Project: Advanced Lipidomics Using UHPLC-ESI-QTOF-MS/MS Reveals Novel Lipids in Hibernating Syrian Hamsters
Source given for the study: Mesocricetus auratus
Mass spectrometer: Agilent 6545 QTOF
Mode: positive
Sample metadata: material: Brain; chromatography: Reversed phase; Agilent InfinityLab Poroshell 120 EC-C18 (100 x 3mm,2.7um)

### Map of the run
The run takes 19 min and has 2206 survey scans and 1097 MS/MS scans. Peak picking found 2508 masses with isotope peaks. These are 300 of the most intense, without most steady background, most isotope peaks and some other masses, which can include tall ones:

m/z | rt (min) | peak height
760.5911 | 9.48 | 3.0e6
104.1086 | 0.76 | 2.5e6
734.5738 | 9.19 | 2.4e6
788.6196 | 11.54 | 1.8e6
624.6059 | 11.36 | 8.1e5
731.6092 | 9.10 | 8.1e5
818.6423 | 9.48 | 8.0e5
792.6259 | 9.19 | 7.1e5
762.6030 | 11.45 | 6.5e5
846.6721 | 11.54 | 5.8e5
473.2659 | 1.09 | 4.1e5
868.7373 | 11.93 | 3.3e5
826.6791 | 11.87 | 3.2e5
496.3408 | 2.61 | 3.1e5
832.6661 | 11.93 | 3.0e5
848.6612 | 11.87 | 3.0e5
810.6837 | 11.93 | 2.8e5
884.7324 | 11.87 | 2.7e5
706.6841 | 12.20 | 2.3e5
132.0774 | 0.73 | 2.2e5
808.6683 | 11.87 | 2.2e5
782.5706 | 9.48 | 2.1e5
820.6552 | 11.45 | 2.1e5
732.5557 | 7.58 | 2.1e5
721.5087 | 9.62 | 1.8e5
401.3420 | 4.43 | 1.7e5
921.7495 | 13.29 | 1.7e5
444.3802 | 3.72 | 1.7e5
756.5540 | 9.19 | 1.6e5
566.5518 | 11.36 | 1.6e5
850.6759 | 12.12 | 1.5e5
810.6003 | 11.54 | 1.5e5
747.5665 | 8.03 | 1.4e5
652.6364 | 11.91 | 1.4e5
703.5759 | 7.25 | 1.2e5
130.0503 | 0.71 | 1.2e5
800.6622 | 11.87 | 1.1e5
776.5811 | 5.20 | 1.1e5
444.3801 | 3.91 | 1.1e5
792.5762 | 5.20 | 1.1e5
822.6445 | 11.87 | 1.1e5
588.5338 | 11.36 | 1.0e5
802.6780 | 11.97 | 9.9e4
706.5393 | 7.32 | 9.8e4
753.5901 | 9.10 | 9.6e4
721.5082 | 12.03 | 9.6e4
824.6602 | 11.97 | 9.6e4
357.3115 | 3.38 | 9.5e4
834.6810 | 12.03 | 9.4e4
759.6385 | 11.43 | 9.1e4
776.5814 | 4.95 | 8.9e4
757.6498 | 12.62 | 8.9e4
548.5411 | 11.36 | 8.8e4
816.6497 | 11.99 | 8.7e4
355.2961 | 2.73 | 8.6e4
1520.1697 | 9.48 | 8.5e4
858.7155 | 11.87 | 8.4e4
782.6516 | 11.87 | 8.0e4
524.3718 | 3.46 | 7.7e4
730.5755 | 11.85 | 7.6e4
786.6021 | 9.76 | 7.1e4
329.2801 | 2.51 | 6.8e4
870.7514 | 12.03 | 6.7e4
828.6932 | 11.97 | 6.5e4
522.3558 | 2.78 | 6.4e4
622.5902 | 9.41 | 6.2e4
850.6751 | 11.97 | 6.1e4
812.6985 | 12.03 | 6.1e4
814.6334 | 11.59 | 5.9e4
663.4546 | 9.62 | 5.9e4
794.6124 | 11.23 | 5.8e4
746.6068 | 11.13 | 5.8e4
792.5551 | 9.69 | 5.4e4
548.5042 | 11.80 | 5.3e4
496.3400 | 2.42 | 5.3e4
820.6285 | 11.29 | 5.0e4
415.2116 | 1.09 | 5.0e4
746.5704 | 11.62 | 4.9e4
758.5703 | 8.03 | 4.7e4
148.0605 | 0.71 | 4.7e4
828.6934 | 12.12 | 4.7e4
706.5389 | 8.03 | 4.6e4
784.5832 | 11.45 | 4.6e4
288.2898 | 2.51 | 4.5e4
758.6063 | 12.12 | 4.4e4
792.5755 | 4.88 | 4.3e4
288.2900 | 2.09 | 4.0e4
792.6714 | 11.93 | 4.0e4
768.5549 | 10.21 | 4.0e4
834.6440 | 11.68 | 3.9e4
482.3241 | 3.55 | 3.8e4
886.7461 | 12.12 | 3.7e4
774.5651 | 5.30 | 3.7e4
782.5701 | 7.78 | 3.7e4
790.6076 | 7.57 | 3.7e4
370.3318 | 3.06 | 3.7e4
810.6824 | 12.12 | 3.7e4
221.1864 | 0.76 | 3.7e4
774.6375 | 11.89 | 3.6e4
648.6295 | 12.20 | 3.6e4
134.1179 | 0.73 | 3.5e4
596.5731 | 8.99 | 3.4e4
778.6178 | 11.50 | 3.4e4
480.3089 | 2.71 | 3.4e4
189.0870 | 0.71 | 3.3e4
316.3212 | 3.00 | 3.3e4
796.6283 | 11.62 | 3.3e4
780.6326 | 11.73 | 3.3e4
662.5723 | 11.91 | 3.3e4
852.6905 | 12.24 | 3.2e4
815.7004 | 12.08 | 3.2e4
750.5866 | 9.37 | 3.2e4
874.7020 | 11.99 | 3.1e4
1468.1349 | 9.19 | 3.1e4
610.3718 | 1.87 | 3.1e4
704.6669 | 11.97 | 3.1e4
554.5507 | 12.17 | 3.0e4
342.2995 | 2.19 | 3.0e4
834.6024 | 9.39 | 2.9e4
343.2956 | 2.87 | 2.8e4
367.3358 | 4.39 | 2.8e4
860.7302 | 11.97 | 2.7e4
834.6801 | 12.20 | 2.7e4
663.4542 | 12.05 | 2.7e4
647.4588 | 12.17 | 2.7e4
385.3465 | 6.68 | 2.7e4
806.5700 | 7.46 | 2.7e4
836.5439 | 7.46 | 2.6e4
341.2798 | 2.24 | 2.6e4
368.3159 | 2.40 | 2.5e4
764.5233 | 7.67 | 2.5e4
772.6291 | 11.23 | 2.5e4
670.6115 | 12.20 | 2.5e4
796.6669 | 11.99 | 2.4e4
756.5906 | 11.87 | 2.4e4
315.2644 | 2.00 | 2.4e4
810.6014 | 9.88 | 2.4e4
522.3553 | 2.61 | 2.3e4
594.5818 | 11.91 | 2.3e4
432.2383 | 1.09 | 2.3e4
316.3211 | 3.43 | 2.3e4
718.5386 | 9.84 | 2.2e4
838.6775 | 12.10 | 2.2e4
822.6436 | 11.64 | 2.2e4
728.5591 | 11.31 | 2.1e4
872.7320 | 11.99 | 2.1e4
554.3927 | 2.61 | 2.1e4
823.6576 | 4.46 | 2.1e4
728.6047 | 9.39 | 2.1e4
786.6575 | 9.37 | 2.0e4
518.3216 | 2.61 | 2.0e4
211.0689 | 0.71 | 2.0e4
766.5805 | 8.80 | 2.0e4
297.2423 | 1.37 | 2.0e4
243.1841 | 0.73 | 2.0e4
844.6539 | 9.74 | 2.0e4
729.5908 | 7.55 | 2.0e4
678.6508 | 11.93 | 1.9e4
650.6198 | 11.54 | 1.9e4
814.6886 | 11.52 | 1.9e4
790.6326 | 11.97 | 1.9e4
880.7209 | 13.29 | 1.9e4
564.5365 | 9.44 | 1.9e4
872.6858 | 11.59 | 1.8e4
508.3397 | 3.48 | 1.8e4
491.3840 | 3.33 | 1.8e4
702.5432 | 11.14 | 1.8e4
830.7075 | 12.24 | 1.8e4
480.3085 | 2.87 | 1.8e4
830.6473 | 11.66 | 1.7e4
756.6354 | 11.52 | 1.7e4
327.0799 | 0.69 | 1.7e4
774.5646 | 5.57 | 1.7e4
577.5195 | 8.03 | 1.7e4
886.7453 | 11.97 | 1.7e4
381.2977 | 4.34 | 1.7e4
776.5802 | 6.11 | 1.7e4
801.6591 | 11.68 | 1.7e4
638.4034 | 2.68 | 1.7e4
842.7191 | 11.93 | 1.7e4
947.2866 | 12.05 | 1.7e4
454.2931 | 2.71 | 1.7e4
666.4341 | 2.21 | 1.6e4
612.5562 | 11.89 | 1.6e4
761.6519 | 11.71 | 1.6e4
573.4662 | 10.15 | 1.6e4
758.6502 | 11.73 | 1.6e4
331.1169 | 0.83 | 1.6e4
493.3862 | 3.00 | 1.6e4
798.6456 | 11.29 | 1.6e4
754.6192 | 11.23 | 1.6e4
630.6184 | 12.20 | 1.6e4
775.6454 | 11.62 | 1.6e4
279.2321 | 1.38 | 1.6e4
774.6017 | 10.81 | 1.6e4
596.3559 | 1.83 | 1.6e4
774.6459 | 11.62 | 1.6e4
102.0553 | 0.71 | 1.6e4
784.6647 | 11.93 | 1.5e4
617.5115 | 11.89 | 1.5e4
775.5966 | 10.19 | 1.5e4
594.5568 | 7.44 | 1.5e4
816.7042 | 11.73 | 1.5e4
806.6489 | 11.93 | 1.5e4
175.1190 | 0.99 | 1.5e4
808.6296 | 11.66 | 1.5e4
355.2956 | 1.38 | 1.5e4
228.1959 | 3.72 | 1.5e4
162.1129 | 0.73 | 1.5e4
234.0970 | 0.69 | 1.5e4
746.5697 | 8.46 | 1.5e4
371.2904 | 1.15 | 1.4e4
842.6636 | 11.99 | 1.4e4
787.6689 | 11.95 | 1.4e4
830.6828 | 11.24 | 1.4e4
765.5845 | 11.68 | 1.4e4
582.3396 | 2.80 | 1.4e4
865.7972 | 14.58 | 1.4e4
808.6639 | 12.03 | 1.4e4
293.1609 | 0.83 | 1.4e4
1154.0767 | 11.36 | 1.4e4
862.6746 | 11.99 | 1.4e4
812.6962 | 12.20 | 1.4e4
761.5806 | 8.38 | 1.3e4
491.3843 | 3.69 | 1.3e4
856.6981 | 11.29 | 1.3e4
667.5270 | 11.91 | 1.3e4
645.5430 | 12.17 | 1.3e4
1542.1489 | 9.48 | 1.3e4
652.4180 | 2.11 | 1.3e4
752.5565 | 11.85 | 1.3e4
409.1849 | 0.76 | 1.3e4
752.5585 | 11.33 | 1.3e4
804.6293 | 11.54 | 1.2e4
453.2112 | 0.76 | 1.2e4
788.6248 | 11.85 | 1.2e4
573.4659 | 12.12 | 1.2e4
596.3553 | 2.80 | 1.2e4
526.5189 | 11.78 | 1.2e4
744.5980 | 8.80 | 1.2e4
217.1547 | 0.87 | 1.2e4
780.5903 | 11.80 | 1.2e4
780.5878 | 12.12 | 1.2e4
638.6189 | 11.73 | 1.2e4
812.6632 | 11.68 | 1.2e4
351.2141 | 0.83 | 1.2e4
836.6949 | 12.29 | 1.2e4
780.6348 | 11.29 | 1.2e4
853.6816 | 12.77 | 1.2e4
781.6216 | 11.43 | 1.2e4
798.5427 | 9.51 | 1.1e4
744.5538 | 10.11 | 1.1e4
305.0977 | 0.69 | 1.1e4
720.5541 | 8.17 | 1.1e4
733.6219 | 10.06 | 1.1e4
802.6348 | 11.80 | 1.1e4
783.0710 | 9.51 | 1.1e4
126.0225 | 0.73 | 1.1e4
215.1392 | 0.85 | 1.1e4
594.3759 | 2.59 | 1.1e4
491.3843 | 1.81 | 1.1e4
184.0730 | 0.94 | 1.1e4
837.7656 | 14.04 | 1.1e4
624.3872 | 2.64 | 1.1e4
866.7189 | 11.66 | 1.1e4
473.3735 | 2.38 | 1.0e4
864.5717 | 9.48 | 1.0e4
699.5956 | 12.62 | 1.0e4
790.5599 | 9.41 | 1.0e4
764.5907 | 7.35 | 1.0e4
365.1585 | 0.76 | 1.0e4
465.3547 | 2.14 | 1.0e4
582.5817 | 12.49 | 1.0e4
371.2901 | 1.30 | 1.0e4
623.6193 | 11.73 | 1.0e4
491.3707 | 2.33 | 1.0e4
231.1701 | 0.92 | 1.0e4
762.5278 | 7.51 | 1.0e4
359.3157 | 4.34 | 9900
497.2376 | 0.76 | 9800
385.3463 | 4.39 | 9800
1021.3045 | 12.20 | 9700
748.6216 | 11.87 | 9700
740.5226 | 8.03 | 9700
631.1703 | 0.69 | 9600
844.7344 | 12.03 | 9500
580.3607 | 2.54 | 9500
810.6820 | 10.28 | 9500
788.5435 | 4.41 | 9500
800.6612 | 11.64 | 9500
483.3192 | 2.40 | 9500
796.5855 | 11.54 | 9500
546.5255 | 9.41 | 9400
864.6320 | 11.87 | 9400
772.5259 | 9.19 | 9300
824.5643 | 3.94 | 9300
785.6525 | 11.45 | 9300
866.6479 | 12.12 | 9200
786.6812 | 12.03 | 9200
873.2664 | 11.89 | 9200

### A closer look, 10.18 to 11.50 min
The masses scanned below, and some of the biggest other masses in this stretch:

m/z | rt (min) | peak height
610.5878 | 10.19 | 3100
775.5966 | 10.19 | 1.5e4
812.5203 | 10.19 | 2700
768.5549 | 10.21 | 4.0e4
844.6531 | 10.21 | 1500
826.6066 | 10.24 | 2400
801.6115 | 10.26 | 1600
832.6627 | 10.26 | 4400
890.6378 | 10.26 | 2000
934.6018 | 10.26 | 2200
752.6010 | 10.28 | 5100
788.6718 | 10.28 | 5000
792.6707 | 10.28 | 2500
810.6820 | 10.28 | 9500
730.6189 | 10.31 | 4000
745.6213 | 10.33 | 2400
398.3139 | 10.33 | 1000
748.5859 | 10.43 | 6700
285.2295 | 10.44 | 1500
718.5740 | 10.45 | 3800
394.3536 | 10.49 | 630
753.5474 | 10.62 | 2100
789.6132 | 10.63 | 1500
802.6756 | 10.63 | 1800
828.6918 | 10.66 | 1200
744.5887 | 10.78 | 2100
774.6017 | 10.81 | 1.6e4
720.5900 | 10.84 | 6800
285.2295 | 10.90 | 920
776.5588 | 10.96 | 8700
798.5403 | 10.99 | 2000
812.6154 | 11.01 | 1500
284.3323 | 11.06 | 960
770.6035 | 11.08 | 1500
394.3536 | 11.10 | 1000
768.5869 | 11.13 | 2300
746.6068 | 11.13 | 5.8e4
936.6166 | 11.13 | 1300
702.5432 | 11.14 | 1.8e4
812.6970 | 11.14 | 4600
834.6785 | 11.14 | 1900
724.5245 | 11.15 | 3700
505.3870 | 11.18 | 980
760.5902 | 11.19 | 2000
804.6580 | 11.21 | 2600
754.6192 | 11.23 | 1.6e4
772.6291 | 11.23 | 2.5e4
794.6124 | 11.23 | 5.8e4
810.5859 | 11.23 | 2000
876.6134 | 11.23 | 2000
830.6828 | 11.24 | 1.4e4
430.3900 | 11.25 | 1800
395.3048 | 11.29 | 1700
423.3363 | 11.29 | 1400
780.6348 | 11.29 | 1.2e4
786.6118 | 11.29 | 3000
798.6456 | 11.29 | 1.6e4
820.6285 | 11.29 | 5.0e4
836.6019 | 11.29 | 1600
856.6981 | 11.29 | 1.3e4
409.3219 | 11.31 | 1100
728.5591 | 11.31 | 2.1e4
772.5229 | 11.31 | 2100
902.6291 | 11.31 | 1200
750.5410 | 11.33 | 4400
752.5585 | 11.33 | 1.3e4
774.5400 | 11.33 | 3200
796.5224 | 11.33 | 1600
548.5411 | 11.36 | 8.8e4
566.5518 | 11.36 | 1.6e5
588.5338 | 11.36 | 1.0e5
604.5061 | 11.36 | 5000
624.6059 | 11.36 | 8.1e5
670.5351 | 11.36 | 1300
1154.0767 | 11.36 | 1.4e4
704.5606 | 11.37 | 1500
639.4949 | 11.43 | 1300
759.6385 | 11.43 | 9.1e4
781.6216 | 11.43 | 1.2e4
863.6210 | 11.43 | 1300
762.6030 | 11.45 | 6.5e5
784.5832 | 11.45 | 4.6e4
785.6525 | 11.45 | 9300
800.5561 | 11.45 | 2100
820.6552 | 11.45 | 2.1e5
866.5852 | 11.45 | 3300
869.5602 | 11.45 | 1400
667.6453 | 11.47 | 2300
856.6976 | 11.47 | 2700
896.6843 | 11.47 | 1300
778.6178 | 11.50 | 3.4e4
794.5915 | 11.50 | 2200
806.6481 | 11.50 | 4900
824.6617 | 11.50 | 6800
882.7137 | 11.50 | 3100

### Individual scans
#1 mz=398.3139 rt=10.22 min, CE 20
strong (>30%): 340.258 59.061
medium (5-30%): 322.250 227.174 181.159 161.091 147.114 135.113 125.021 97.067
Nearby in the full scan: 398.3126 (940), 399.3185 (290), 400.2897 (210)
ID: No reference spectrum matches. Tentative formulas, best first: C20H40N5O3+ 0.35. Fragments with one fitting formula: 59.061 C2H7N2+.

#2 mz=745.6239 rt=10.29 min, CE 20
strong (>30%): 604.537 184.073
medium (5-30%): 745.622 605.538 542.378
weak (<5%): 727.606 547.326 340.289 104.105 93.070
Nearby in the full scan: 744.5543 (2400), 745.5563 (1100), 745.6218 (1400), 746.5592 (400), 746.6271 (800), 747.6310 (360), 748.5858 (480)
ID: sphingomyelin; SM 37:1;O2; C42H85N2O6P; [M+H]+. Only the total of carbons and double bonds is known.
Assigned peaks:
- 745.622 C42H86N2O6P+ precursor
- 104.105 C5H14NO+

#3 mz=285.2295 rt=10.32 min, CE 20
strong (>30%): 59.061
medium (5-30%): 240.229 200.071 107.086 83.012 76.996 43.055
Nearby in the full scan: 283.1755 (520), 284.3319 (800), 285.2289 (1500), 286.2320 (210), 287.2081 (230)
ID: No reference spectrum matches. Tentative formulas, best first: C14H29N4O2+ 0.46. Fragments with one fitting formula: 59.061 C2H7N2+, 43.055 C3H7+.

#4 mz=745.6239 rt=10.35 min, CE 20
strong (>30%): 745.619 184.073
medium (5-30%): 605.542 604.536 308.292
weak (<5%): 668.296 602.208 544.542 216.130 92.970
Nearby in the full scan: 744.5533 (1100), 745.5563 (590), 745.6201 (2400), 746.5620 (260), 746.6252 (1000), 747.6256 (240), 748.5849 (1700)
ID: Lipid: SM 37:1;O2 (C42H85N2O6P, [M+H]+).
Assigned peaks:
- 745.619 C42H86N2O6P+ precursor
- 544.542 C37H70NO+
- 308.292 C20H38NO+
- 184.073 C5H15NO4P+

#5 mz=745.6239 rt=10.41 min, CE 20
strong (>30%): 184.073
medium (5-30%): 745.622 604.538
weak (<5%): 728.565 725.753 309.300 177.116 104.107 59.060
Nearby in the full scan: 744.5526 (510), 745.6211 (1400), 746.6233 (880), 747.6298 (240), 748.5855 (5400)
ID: Level 3: SM 37:1;O2 | C42H85N2O6P | [M+H]+. Sum composition; the individual chains are not resolved.
Assigned peaks:
- 745.622 C42H86N2O6P+ precursor
- 604.538 C35H75NO4P+
- 184.073 C5H15NO4P+

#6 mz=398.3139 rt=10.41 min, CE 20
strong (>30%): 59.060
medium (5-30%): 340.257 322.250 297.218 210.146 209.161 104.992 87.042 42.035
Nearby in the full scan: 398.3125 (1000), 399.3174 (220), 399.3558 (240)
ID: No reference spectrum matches. No formula scored well. Fragments with one fitting formula: 87.042 C4H7O2+, 59.060 C2H7N2+, 42.035 C2H4N+.

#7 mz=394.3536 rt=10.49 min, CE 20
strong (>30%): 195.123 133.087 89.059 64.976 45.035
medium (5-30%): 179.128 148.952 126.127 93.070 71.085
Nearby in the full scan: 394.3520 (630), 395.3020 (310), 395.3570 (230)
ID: Tentative composition C21H48NO5+. The call may need more than this one scan. Confidence 0.82.
Assigned peaks:
- 195.123 C8H19O5+
- 179.128 C8H19O4+
- 93.070 C7H9+
- 71.085 C5H11+
- 45.035 C2H5O+
Structure candidates for C21H44O5 [M+NH4]+, most likely first:
- 2-[2-[2-(2-tridecoxyethoxy)ethoxy]ethoxy]ethanol, CCCCCCCCCCCCCOCCOCCOCCOCCO (0.11)
- something else (0.89)

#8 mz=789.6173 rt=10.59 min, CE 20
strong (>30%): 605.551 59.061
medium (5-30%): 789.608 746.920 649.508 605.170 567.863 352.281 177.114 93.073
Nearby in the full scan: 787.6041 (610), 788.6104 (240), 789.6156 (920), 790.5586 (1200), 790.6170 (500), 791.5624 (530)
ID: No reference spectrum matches. No formula scored well. Fragments with one fitting formula: 59.061 C2H7N2+.

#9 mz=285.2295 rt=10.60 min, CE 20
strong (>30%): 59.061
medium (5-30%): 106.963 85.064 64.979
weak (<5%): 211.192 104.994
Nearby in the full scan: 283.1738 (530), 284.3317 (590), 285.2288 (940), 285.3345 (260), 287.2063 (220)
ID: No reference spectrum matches. Tentative formulas, best first: C14H29N4O2+ 0.24. Fragments with one fitting formula: 59.061 C2H7N2+.

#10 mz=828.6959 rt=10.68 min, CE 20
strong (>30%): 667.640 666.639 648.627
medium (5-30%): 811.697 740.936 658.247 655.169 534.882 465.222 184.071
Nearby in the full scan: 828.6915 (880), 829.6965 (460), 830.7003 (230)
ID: Lipid HexCer 42:0;O4 (C48H95NO10, [M+H-H2O]+); chains and positions are not fixed. Confidence 0.91.
Assigned peaks:
- 666.639 C42H84NO4+
- 648.627 C42H82NO3+

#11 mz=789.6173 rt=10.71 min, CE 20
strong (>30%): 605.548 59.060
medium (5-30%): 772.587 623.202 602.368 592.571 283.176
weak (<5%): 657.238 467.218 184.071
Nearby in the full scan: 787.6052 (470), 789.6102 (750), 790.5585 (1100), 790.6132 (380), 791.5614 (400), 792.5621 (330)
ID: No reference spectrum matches. No formula scored well. Losses from the precursor: NH3 to 772.587. Fragments with one fitting formula: 59.060 C2H7N2+.

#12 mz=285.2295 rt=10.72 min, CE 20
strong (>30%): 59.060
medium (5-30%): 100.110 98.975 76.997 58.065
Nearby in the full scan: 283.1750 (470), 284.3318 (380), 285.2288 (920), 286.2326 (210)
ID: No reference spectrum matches. Tentative formulas, best first: C19H29N2+ 0.30. Fragments with one fitting formula: 100.110 C6H14N+, 59.060 C2H7N2+, 58.065 C3H8N+.

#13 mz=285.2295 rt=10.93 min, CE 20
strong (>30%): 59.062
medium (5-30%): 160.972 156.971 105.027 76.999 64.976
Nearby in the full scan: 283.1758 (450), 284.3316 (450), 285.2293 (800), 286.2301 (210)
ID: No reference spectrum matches. Tentative formulas, best first: C19H29N2+ 0.12. Fragments with one fitting formula: 59.062 C2H7N2+.

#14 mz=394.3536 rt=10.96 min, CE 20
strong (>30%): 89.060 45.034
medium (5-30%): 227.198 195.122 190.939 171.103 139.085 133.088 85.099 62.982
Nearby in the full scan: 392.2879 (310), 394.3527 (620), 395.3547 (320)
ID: Ion C21H48NO5+, likely [M+NH4]+ of C21H44O5; structure open. Confidence 0.90. Likely class: Organooxygen compounds. A better scan would help confirm this.
Assigned peaks:
- 195.122 C8H19O5+
- 171.103 C9H15O3+
- 45.034 C2H5O+
Structure candidates for C21H44O5 [M+NH4]+, most likely first:
- 2-[2-[2-(2-tridecoxyethoxy)ethoxy]ethoxy]ethanol, CCCCCCCCCCCCCOCCOCCOCCOCCO (0.25)
- CCCCCCCCCCCC(C)OCCOCCOCCOCCO (in silico) (0.03)
- something else (0.72)

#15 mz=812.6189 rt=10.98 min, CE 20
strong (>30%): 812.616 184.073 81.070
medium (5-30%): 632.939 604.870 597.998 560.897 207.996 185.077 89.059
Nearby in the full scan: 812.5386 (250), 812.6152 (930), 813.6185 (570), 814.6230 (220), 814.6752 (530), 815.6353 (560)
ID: Level 3: PC 38:3 | C46H86NO8P | [M+H]+.
Assigned peaks:
- 812.616 C46H87NO8P+ precursor
- 184.073 C5H15NO4P+
- 81.070 C6H9+

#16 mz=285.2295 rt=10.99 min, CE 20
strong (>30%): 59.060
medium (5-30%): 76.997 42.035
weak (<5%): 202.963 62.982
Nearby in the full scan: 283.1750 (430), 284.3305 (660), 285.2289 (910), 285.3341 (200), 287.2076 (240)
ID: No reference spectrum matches. Tentative formulas, best first: C19H29N2+ 0.26. Fragments with one fitting formula: 59.060 C2H7N2+, 42.035 C2H4N+.

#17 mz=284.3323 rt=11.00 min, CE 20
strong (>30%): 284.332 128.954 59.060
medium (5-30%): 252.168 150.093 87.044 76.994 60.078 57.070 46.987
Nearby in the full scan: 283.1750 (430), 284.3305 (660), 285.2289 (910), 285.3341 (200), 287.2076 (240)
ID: Tentative composition C19H42N+. Much of the strong signal is not assigned to this ion.

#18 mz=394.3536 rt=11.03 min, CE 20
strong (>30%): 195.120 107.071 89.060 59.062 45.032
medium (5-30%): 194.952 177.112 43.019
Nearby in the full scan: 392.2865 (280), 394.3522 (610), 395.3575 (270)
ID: Ion C21H48NO5+, likely [M+NH4]+ of C21H44O5; structure open. Confidence 0.91. Likely class: Organooxygen compounds.
Assigned peaks:
- 195.120 C8H19O5+
- 107.071 C4H11O3+
- 45.032 C2H5O+
- 43.019 C2H3O+
Structure candidates for C21H44O5 [M+NH4]+, most likely first:
- 2-[2-[2-(2-tridecoxyethoxy)ethoxy]ethoxy]ethanol, CCCCCCCCCCCCCOCCOCCOCCOCCO (0.15)
- CCCCCCCCCCCC(C)OCCOCCOCCOCCO (in silico) (0.03)
- something else (0.82)

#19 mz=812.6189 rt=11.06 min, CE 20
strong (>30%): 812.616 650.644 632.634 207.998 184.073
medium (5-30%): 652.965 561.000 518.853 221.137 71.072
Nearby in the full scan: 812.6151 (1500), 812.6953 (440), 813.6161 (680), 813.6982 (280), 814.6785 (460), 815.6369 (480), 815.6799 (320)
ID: phosphatidylcholine; PC 38:3; C46H86NO8P; [M+H]+.
Assigned peaks:
- 812.616 C46H87NO8P+ precursor
- 650.644 C42H84NO3+
- 632.634 C42H82NO2+
- 207.998 C5H7NO6P+

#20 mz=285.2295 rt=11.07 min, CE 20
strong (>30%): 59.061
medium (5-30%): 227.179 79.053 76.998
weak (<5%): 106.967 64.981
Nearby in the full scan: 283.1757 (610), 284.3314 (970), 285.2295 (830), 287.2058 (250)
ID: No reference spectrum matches. Tentative formulas, best first: C19H29N2+ 0.26. Fragments with one fitting formula: 59.061 C2H7N2+.

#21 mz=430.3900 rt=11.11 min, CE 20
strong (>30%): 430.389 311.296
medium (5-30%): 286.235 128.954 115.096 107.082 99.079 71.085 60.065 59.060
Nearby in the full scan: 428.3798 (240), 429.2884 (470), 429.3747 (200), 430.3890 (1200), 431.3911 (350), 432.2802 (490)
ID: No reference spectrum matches. Tentative formulas, best first: C25H52NO4+ 0.54. Under C25H52NO4+: assigned ions: 311.296 C20H39O2+, 286.235 C16H32NO3+, 99.079 C6H11O+, 71.085 C5H11+.

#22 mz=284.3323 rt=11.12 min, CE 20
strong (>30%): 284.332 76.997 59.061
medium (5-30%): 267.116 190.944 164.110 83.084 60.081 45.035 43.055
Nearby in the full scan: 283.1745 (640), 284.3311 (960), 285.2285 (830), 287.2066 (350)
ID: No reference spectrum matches. No formula scored well. Fragments with one fitting formula: 83.084 C6H11+, 60.081 C3H10N+, 59.061 C2H7N2+, 45.035 C2H5O+, 43.055 C3H7+.

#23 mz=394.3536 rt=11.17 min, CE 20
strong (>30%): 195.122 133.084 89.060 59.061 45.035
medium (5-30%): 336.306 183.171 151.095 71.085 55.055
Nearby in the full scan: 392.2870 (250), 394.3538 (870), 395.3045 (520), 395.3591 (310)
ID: Ion C21H48NO5+, likely [M+NH4]+ of C21H44O5; structure open. Confidence 0.90. Likely class: Organooxygen compounds. A better scan would help confirm this.
Assigned peaks:
- 195.122 C8H19O5+
- 151.095 C6H15O4+
- 71.085 C5H11+
- 55.055 C4H7+
- 45.035 C2H5O+
Structure candidates for C21H44O5 [M+NH4]+, most likely first:
- 2-[2-[2-(2-tridecoxyethoxy)ethoxy]ethoxy]ethanol, CCCCCCCCCCCCCOCCOCCOCCOCCO (0.25)
- CCCCCCCCCCCC(C)OCCOCCOCCOCCO (in silico) (0.03)
- something else (0.72)

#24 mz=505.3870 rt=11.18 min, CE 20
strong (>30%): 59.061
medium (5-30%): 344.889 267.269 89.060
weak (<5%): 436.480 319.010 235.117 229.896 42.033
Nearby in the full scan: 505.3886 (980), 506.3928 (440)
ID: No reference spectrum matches. Tentative formulas, best first: C27H49N6O3+ 0.09. Fragments with one fitting formula: 89.060 C4H9O2+, 59.061 C2H7N2+.

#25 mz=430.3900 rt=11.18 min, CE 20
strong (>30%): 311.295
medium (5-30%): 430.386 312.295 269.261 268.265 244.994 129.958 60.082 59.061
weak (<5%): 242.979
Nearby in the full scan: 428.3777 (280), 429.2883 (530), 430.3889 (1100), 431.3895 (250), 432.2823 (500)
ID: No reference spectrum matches. Tentative formulas, best first: C25H52NO4+ 0.55. Under C25H52NO4+: fragments: 311.295 C20H39O2+, 268.265 C17H34NO+, 60.082 C3H10N+.

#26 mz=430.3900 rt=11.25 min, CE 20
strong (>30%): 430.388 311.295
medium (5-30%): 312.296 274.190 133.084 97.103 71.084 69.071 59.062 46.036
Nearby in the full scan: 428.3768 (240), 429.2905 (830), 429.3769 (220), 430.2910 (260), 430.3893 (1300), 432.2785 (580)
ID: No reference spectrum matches. Tentative formulas, best first: C25H52NO4+ 0.56. Under C25H52NO4+: fragment formulas: 311.295 C20H39O2+, 71.084 C5H11+, 69.071 C5H9+.

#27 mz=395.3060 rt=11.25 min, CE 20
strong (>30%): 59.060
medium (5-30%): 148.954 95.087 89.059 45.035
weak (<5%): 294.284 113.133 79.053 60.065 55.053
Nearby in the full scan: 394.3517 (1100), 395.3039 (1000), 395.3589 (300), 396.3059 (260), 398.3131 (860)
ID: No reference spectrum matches. No formula scored well. Fragments with one fitting formula: 95.087 C7H11+, 89.059 C4H9O2+, 59.060 C2H7N2+, 45.035 C2H5O+.

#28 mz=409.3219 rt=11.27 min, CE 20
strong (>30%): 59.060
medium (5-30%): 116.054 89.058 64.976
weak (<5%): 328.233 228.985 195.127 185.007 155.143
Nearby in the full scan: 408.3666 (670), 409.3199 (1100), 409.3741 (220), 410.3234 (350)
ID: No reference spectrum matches. No formula scored well. Fragments with one fitting formula: 89.058 C4H9O2+, 59.060 C2H7N2+.

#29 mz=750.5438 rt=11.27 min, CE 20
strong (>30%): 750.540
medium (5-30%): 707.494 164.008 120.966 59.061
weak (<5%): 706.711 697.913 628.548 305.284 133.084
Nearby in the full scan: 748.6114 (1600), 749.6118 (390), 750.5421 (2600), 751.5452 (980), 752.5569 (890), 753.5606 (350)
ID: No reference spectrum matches. No formula scored well. Fragments with one fitting formula: 59.061 C2H7N2+.

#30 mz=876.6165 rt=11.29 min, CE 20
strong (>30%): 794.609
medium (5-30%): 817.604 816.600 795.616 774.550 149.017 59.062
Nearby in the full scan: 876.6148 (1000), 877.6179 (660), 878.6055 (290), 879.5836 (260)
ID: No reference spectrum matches. No formula scored well. Losses from the precursor: C2H4O2 to 816.600. Fragments with one fitting formula: 59.062 C2H7N2+.

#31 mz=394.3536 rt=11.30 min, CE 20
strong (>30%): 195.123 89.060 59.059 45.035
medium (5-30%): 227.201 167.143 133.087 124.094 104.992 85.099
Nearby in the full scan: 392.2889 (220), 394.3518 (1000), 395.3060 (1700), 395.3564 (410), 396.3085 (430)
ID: Tentative composition C21H48NO5+. The call may need more than this one scan. Confidence 0.78.
Assigned peaks:
- 195.123 C8H19O5+
- 167.143 C11H19O+
- 45.035 C2H5O+
Structure candidates for C21H44O5 [M+NH4]+, most likely first:
- 2-[2-[2-(2-tridecoxyethoxy)ethoxy]ethoxy]ethanol, CCCCCCCCCCCCCOCCOCCOCCOCCO (0.11)
- something else (0.89)

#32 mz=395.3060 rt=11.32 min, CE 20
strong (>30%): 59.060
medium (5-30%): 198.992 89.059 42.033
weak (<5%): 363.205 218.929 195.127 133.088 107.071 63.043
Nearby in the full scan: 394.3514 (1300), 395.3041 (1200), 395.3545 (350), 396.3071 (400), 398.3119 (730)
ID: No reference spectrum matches. No formula scored well. Fragments with one fitting formula: 89.059 C4H9O2+, 59.060 C2H7N2+, 42.033 C2H4N+.

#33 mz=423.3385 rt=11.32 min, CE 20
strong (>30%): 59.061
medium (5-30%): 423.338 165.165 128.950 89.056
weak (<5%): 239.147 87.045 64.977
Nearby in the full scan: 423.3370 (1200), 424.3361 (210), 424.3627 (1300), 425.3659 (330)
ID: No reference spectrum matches. No formula scored well. Fragments with one fitting formula: 165.165 C12H21+, 59.061 C2H7N2+.

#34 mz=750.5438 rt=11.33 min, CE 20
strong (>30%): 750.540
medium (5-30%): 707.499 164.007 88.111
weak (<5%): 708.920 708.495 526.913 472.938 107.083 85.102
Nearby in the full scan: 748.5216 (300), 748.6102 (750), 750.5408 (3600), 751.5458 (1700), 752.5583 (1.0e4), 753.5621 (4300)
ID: Tentatively the lipid PE O-36:3 (C41H78NO7P, [M+Na]+). Confidence 0.57.
Assigned peaks:
- 750.540 C41H78NNaO7P+ precursor
- 708.495 C38H72NNaO7P+ (loss of C3H6)
- 707.499 C39H73NaO7P+ (loss of C2H5N)
- 164.007 C2H8NNaO4P+
- 88.111 C5H14N+
- 85.102 C6H13+

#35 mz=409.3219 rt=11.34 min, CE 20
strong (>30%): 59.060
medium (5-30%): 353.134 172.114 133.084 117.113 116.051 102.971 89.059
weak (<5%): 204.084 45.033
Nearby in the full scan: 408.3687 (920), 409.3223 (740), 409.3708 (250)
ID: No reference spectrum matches. No formula scored well. Fragments with one fitting formula: 117.113 C4H13N4+, 89.059 C4H9O2+, 59.060 C2H7N2+.

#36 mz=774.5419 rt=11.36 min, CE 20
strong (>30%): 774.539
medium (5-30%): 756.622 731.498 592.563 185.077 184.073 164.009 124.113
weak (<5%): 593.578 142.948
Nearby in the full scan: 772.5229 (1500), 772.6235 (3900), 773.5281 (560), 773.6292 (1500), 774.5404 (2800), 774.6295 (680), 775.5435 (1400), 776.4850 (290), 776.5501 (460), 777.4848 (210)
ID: Tentative composition C43H78NNaO7P+. The call may need more than this one scan. Confidence 0.70.
Assigned peaks:
- 774.539 C43H78NNaO7P+ precursor
- 731.498 C41H73NaO7P+ (loss of C2H5N)
- 142.948 C2HNaO4P+
- 124.113 C8H14N+

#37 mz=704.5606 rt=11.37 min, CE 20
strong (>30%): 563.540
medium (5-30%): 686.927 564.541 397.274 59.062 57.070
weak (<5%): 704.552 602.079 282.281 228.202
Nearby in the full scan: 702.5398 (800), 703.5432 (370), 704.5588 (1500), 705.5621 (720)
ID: Tentative composition C39H79NO7P+. Confidence 0.74. Likely class: Glycerophospholipids.
Assigned peaks:
- 704.552 C39H79NO7P+ precursor
- 563.540 C37H71O3+
- 397.274 C19H42O6P+
- 282.281 C18H36NO+
- 57.070 C4H9+

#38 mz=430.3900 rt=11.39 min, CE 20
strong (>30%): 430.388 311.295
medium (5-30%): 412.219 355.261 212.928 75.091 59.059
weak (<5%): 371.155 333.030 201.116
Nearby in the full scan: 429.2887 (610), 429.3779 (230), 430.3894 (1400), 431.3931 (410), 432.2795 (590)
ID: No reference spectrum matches. Tentative formulas, best first: C25H52NO4+ 0.37. Fragments with one fitting formula: 75.091 C3H11N2+, 59.059 C2H7N2+.

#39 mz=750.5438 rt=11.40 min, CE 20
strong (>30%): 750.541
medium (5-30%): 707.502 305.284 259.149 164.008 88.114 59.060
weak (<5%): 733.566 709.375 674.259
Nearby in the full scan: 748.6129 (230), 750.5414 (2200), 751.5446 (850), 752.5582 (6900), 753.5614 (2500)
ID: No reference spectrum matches. No formula scored well. Fragments with one fitting formula: 88.114 C5H14N+, 59.060 C2H7N2+.

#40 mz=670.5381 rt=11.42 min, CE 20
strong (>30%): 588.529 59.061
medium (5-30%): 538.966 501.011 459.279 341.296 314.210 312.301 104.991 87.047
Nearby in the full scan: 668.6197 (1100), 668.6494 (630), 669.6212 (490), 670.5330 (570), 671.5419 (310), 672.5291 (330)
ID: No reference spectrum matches. Tentative formulas, best first: C37H72N3O7+ 0.14. Fragments with one fitting formula: 59.061 C2H7N2+.

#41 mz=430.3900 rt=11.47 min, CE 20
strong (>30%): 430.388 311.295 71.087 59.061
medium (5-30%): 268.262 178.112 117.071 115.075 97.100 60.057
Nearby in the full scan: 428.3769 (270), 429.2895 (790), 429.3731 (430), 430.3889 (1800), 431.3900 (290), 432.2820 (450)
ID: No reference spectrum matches. No formula scored well. Fragments with one fitting formula: 97.100 C7H13+, 71.087 C5H11+, 59.061 C2H7N2+.

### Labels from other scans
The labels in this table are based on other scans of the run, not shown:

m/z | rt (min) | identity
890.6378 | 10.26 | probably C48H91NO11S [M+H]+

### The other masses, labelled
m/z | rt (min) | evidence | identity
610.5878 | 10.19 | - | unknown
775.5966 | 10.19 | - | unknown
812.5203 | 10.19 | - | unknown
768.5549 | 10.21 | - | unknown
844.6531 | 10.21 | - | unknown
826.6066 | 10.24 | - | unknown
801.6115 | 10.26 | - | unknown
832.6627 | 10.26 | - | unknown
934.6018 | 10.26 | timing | probably [M+2Na-H]+ of the molecule that gives 890.6378 (C48H91NO11S)
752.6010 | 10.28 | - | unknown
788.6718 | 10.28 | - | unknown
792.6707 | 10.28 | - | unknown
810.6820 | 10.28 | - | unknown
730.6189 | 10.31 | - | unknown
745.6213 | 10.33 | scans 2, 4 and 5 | SM 37:1;O2, C42H85N2O6P [M+H]+
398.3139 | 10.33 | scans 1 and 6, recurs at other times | unknown (perhaps background, or a peak's tail)
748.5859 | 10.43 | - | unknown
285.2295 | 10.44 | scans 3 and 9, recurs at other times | unknown (perhaps background, or a peak's tail)
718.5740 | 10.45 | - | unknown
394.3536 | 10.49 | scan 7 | tentatively C21H48NO5+
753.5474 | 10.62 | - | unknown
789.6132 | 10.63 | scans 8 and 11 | unknown
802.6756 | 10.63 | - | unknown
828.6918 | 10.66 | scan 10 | HexCer 42:0;O4, C48H95NO10 [M+H-H2O]+
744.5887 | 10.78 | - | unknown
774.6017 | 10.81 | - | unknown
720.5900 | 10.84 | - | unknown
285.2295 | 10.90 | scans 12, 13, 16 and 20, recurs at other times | unknown (perhaps background, or a peak's tail)
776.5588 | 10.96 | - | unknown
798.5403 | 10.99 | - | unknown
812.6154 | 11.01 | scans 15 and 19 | PC 38:3, C46H86NO8P [M+H]+
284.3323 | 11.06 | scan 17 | tentatively C19H42N+ (the spectrum may be mixed)
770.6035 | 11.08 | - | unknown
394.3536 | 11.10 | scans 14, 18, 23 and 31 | probably C21H44O5 [M+NH4]+
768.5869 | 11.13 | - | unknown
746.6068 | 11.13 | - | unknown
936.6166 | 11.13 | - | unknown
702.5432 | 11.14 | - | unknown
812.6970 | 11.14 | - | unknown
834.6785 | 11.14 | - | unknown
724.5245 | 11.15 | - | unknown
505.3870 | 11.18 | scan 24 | unknown
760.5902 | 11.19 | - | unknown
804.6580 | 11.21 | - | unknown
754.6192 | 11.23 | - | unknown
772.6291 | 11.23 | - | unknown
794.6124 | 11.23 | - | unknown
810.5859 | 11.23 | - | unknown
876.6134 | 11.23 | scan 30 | unknown
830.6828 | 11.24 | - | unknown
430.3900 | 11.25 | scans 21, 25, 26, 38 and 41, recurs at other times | unknown (perhaps background, or a peak's tail)
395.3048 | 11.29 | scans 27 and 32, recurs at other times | unknown (perhaps background, or a peak's tail)
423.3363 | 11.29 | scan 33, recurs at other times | unknown (perhaps background, or a peak's tail)
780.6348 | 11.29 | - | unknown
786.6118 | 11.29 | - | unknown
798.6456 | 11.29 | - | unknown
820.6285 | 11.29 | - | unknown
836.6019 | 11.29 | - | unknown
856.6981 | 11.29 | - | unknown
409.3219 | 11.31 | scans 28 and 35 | unknown
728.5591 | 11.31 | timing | probably [M+H]+ of the molecule that gives 750.5410 (tentatively PE O-36:3)
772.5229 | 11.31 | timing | probably [M+2Na-H]+ of the molecule that gives 750.5410 (tentatively PE O-36:3)
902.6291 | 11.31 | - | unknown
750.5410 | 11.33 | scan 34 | tentatively PE O-36:3, C41H78NO7P [M+Na]+
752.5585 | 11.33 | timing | probably [M+H]+ of the molecule that gives 774.5400 (tentatively C43H78NO7P)
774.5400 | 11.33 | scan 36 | tentatively C43H78NNaO7P+, which with 752.5585 and 796.5224 fits [M+Na]+ of C43H78NO7P
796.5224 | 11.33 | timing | probably [M+2Na-H]+ of the molecule that gives 774.5400 (tentatively C43H78NO7P)
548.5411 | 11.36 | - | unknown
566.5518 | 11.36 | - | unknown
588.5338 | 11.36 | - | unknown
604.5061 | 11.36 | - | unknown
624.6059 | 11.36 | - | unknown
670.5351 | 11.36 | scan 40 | unknown
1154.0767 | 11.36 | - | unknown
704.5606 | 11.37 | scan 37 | tentatively C39H79NO7P+
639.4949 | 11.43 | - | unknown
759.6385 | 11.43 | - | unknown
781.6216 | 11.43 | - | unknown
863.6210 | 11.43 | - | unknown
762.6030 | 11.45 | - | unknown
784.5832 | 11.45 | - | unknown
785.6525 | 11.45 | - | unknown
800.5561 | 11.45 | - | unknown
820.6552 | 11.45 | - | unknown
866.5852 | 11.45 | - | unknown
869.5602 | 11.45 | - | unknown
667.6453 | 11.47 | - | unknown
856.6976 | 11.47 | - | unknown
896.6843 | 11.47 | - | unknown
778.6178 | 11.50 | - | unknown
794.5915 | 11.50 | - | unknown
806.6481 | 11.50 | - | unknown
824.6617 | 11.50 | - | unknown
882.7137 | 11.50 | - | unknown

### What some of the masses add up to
- At 10.26 min, 2 masses probably come from one molecule, C48H91NO11S: 890.6378 [M+H]+ and 934.6018 [M+2Na-H]+.
- At 11.33 min, 3 masses probably come from one molecule, tentatively PE O-36:3 (C41H78NO7P): 750.5410 [M+Na]+, 728.5591 [M+H]+ and 772.5229 [M+2Na-H]+.
- At 11.33 min, 3 masses probably come from one molecule, C43H78NO7P: 774.5400 [M+Na]+, 752.5585 [M+H]+ and 796.5224 [M+2Na-H]+.